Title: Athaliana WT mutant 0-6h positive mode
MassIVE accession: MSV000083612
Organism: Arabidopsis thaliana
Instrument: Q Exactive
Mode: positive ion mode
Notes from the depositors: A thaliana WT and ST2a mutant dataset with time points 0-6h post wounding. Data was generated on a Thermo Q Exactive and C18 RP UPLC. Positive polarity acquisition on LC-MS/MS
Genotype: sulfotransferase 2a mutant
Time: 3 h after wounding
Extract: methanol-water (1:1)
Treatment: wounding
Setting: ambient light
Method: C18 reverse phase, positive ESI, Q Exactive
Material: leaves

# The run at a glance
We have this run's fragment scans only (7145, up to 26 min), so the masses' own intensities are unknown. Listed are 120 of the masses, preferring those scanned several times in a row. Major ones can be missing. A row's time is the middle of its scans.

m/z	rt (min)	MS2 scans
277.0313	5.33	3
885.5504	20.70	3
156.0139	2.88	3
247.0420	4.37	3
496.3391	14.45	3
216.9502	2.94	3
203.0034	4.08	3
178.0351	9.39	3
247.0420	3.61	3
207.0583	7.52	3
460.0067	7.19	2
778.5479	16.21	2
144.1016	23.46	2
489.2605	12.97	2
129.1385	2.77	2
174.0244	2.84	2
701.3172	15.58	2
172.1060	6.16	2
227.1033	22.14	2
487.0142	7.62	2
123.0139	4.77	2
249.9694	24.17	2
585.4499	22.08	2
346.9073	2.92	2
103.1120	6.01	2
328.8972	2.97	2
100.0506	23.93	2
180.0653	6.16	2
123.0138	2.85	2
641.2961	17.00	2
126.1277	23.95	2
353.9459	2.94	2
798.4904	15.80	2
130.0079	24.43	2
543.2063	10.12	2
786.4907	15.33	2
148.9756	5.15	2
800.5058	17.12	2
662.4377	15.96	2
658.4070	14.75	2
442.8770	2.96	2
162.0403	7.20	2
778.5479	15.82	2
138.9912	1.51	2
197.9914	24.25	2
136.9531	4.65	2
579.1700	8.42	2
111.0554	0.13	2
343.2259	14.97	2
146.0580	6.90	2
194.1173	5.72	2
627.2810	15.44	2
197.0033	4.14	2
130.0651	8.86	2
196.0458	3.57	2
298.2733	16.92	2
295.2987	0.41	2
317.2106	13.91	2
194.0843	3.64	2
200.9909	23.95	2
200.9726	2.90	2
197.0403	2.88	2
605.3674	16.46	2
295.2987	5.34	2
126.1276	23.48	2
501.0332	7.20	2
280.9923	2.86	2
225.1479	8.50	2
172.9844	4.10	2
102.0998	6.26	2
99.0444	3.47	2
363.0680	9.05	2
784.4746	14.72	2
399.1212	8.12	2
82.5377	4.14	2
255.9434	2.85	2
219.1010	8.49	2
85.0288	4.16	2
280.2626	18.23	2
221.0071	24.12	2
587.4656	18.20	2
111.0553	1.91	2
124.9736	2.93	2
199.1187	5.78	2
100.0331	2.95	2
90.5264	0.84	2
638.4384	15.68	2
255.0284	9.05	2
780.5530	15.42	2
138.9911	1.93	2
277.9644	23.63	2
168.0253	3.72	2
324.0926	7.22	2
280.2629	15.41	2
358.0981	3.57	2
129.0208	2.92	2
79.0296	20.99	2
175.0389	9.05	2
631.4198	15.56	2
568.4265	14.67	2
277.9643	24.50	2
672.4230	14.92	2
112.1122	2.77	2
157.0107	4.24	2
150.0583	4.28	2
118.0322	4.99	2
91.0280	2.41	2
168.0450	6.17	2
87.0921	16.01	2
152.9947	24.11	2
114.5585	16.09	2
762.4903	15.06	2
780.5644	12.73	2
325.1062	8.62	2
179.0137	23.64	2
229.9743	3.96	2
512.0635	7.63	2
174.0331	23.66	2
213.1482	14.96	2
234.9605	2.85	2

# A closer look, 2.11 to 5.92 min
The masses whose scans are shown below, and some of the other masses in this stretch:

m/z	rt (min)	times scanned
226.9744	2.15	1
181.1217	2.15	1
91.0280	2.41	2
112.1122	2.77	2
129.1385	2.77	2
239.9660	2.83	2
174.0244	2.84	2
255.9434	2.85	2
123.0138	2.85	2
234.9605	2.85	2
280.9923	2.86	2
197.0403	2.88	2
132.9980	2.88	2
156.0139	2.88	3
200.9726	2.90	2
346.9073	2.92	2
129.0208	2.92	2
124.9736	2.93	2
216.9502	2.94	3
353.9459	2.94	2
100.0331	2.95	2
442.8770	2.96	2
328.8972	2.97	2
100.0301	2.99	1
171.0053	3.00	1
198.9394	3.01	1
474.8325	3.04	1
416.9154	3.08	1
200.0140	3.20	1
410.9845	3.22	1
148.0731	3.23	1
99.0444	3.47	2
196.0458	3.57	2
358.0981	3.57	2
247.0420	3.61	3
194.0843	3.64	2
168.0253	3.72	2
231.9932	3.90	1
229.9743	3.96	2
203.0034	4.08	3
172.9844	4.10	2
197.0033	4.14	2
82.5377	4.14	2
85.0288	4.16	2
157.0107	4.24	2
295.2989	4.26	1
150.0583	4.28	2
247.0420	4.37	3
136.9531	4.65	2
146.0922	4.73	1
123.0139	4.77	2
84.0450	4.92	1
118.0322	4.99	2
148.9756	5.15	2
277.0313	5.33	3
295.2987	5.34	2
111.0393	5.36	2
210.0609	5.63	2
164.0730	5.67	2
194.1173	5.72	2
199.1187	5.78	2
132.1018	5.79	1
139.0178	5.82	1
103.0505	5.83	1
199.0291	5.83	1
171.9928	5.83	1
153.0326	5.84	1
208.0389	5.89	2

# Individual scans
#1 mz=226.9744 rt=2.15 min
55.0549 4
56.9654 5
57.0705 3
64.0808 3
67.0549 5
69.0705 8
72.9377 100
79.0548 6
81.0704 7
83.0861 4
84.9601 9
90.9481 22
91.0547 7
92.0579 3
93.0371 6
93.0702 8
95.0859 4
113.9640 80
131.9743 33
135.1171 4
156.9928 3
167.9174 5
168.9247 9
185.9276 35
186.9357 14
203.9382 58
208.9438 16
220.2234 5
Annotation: Reads as inorganic or metal-containing ion.

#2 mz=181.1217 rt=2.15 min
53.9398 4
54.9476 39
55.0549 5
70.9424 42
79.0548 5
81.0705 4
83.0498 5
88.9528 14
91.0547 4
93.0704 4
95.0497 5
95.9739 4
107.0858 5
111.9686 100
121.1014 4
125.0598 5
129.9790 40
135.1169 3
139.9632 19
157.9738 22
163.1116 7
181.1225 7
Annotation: Ion formula probably C11H17O2+. Some main peaks are unassigned, so the spectrum may be mixed.

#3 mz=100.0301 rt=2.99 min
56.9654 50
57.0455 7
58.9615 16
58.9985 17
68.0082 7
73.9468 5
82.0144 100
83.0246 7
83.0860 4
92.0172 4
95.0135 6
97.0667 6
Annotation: Unassigned.

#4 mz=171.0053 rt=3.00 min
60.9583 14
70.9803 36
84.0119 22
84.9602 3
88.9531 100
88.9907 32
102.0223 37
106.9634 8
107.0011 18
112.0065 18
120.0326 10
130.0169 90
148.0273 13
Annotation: Probably not a sample metabolite as such: calcium adduct ion, CaC2H8N2O3Na+.

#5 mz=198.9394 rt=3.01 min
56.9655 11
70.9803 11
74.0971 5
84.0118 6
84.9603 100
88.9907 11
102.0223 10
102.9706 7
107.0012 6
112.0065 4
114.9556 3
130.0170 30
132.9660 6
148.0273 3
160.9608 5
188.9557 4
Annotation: Probably not a sample metabolite as such: calcium adduct ion, CaCH3O9+.

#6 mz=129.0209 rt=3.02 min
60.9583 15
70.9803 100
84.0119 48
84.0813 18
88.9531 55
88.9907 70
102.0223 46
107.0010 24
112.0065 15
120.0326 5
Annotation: Probably not a sample metabolite as such: calcium adduct ion, CaC2H7N3O+.

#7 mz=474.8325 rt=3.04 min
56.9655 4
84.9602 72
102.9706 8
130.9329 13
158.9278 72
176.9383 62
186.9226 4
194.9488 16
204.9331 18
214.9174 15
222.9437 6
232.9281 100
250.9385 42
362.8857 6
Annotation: Reads as inorganic or metal-containing ion.

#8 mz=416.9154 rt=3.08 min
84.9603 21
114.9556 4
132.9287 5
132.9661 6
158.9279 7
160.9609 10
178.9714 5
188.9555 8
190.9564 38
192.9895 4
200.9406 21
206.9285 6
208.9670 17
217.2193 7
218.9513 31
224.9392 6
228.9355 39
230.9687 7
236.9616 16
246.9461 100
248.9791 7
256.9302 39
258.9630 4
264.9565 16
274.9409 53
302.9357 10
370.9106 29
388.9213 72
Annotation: Reads as inorganic or metal-containing ion.

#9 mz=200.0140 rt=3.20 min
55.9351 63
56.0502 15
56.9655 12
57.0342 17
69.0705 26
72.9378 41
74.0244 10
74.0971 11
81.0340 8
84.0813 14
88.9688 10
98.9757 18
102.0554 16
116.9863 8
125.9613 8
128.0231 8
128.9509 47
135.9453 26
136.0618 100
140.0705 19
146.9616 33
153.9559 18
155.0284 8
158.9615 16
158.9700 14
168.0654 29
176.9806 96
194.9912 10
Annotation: Fragments with one fitting formula: 81.0340 C5H5O+, 74.0244 C2H4NO2+, 57.0342 C3H5O+.

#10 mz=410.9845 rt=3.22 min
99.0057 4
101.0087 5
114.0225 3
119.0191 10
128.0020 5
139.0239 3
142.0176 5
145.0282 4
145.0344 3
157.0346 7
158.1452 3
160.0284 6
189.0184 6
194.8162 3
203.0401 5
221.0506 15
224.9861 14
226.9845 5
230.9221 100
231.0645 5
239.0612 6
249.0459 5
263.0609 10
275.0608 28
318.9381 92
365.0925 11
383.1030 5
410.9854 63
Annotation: Reads as inorganic or metal-containing ion. A better scan would help confirm this.

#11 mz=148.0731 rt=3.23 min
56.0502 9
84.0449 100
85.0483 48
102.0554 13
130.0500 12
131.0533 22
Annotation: Fragments with one fitting formula: 102.0554 C4H8NO2+, 84.0449 C4H6NO+, 56.0502 C3H6N+. Commonly read as 84.0449 (glutamate or glutamine fragment), though other structures fit.

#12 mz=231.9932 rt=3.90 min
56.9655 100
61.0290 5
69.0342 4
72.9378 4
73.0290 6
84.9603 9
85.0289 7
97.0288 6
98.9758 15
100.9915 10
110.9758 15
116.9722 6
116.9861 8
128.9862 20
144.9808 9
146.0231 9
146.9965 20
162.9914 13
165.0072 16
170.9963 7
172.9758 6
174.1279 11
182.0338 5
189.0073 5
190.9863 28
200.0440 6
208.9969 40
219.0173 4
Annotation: Fragments with one fitting formula: 97.0288 C5H5O2+, 85.0289 C4H5O2+, 73.0290 C3H5O2+.

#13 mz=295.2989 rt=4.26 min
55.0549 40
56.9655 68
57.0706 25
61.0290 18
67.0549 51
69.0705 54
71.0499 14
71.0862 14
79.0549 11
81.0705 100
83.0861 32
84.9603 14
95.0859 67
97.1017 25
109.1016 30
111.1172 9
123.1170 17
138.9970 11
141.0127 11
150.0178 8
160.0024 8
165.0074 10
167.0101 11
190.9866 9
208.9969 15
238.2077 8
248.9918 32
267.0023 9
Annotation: Ion formula probably C20H39O+. This spectrum alone may not be enough to confirm it.
Assigned peaks: 123.1170 C9H15+; 111.1172 C8H15+; 109.1016 C8H13+; 97.1017 C7H13+; 95.0859 C7H11+; 83.0861 C6H11+; 81.0705 C6H9+; 79.0549 C6H7+; 71.0862 C5H11+; 71.0499 C4H7O+; 69.0705 C5H9+; 67.0549 C5H7+; 57.0706 C4H9+; 55.0549 C4H7+

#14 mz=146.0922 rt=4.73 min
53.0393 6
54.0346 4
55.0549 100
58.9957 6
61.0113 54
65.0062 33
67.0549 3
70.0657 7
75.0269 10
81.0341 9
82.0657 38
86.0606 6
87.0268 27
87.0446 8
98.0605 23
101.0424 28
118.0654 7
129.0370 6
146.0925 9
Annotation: Ion C5H12N3O2+, likely [M+H]+ of C5H11N3O2; structure open.

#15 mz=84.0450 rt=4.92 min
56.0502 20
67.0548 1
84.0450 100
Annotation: Ion formula probably C4H6NO+.
Assigned peaks: 84.0450 C4H6NO+ precursor; 56.0502 C3H6N+ (CO lost)

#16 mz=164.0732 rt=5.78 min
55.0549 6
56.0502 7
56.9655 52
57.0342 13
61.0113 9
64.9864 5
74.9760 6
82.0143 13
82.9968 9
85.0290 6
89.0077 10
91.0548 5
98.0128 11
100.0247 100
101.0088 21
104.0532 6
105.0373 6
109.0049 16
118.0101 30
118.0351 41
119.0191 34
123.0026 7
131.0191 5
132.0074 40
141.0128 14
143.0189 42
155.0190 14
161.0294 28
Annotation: Ion formula probably C6H14NO2S+. A better scan would help confirm this. Some main peaks are unassigned, so the spectrum may be mixed.

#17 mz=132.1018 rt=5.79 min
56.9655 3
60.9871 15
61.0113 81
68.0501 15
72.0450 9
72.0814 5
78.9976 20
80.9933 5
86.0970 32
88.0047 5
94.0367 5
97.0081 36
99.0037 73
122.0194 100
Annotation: Ion C6H14NO2+, likely [M+H]+ of C6H13NO2; structure open. Some main peaks are unassigned, so the spectrum may be mixed.

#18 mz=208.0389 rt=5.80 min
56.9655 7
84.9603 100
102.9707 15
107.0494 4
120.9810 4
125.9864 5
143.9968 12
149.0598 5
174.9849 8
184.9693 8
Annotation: Reads as inorganic or metal-containing ion.

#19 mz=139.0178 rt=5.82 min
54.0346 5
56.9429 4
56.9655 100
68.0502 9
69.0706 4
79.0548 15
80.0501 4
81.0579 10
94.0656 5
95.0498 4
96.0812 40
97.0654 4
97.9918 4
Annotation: No confident match or formula.

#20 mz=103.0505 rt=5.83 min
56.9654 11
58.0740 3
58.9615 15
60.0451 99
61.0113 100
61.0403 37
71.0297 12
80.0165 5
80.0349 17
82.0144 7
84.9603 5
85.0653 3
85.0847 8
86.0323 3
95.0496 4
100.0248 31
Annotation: Mass differences fit C2H2O to 61.0403, HNCO to 60.0451. Fragments with one fitting formula: 60.0451 C2H6NO+.

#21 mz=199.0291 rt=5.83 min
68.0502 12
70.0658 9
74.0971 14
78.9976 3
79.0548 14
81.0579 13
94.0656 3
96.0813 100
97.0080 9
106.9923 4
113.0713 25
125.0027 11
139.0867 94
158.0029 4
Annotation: Fragments with one fitting formula: 79.0548 C6H7+, 68.0502 C4H6N+.

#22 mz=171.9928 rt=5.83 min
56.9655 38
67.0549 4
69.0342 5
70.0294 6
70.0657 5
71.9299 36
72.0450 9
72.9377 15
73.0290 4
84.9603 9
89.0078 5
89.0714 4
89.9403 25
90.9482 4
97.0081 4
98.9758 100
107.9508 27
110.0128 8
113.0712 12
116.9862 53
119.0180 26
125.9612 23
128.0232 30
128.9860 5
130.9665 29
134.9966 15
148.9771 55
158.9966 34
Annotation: Probably not a sample metabolite as such: iron adduct ion, FeC4H8N2O2+.

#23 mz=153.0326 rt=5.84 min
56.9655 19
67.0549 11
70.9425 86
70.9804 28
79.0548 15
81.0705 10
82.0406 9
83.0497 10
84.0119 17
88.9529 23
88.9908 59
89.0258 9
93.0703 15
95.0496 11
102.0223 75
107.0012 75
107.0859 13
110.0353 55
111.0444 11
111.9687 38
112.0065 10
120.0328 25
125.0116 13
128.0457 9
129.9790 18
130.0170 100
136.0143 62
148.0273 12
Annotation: Fragments with one fitting formula: 79.0548 C6H7+.

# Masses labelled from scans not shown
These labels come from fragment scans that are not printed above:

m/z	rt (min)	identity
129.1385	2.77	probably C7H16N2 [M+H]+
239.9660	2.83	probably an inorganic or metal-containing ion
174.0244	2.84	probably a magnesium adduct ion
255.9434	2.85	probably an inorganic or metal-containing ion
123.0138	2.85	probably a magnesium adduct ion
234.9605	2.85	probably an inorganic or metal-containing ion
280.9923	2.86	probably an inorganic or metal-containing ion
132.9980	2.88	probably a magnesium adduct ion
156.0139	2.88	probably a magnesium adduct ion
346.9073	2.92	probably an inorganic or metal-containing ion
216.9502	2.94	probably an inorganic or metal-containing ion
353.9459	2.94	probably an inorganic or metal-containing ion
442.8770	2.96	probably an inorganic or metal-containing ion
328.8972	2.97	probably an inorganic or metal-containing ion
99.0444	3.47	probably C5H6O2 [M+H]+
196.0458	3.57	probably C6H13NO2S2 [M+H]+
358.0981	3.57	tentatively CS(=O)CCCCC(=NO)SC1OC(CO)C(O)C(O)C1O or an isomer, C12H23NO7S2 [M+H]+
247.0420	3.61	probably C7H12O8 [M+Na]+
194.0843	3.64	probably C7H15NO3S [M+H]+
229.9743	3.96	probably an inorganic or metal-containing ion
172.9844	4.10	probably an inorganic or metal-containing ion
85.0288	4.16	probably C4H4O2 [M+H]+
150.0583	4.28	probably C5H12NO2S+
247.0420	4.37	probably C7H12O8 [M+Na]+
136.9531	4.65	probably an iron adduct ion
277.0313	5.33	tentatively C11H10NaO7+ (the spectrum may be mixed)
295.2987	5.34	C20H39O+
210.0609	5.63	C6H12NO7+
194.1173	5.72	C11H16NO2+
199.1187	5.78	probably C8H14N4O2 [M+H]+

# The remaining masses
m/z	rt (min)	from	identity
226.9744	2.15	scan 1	probably an inorganic or metal-containing ion
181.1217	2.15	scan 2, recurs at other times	tentatively C11H17O2+ (the spectrum may be mixed) (perhaps background, or a peak's tail)
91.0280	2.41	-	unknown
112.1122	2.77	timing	probably [M+H-NH3]+ of the molecule that gives 129.1385 (C7H16N2)
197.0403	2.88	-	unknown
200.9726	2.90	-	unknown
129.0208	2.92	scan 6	probably a calcium adduct ion
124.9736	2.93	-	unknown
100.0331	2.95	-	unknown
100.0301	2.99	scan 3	unknown
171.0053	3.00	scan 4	probably a calcium adduct ion
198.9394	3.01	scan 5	probably a calcium adduct ion
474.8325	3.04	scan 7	probably an inorganic or metal-containing ion
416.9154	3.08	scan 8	probably an inorganic or metal-containing ion
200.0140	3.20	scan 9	unknown
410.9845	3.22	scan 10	probably an inorganic or metal-containing ion
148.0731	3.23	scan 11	unknown
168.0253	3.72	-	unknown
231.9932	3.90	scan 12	unknown
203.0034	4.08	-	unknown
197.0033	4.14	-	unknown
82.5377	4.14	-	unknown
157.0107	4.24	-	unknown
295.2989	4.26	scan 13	tentatively C20H39O+
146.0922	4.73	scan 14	probably C5H11N3O2 [M+H]+
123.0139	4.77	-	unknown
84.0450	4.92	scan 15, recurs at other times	tentatively C4H6NO+ (perhaps background, or a peak's tail)
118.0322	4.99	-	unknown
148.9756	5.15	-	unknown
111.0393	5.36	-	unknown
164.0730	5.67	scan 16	tentatively C6H14NO2S+ (the spectrum may be mixed)
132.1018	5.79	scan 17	probably C6H13NO2 [M+H]+ (the spectrum may be mixed)
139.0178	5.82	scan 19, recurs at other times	unknown (perhaps background, or a peak's tail)
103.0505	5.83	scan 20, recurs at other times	unknown (perhaps background, or a peak's tail)
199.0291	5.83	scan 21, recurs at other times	unknown (perhaps background, or a peak's tail)
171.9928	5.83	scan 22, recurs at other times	probably an iron adduct ion (perhaps background, or a peak's tail)
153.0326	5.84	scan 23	unknown
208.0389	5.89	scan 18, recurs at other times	probably an inorganic or metal-containing ion (perhaps background, or a peak's tail)

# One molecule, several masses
- At 2.77 min, 2 masses probably come from one molecule, C7H16N2: 129.1385 [M+H]+ and 112.1122 [M+H-NH3]+.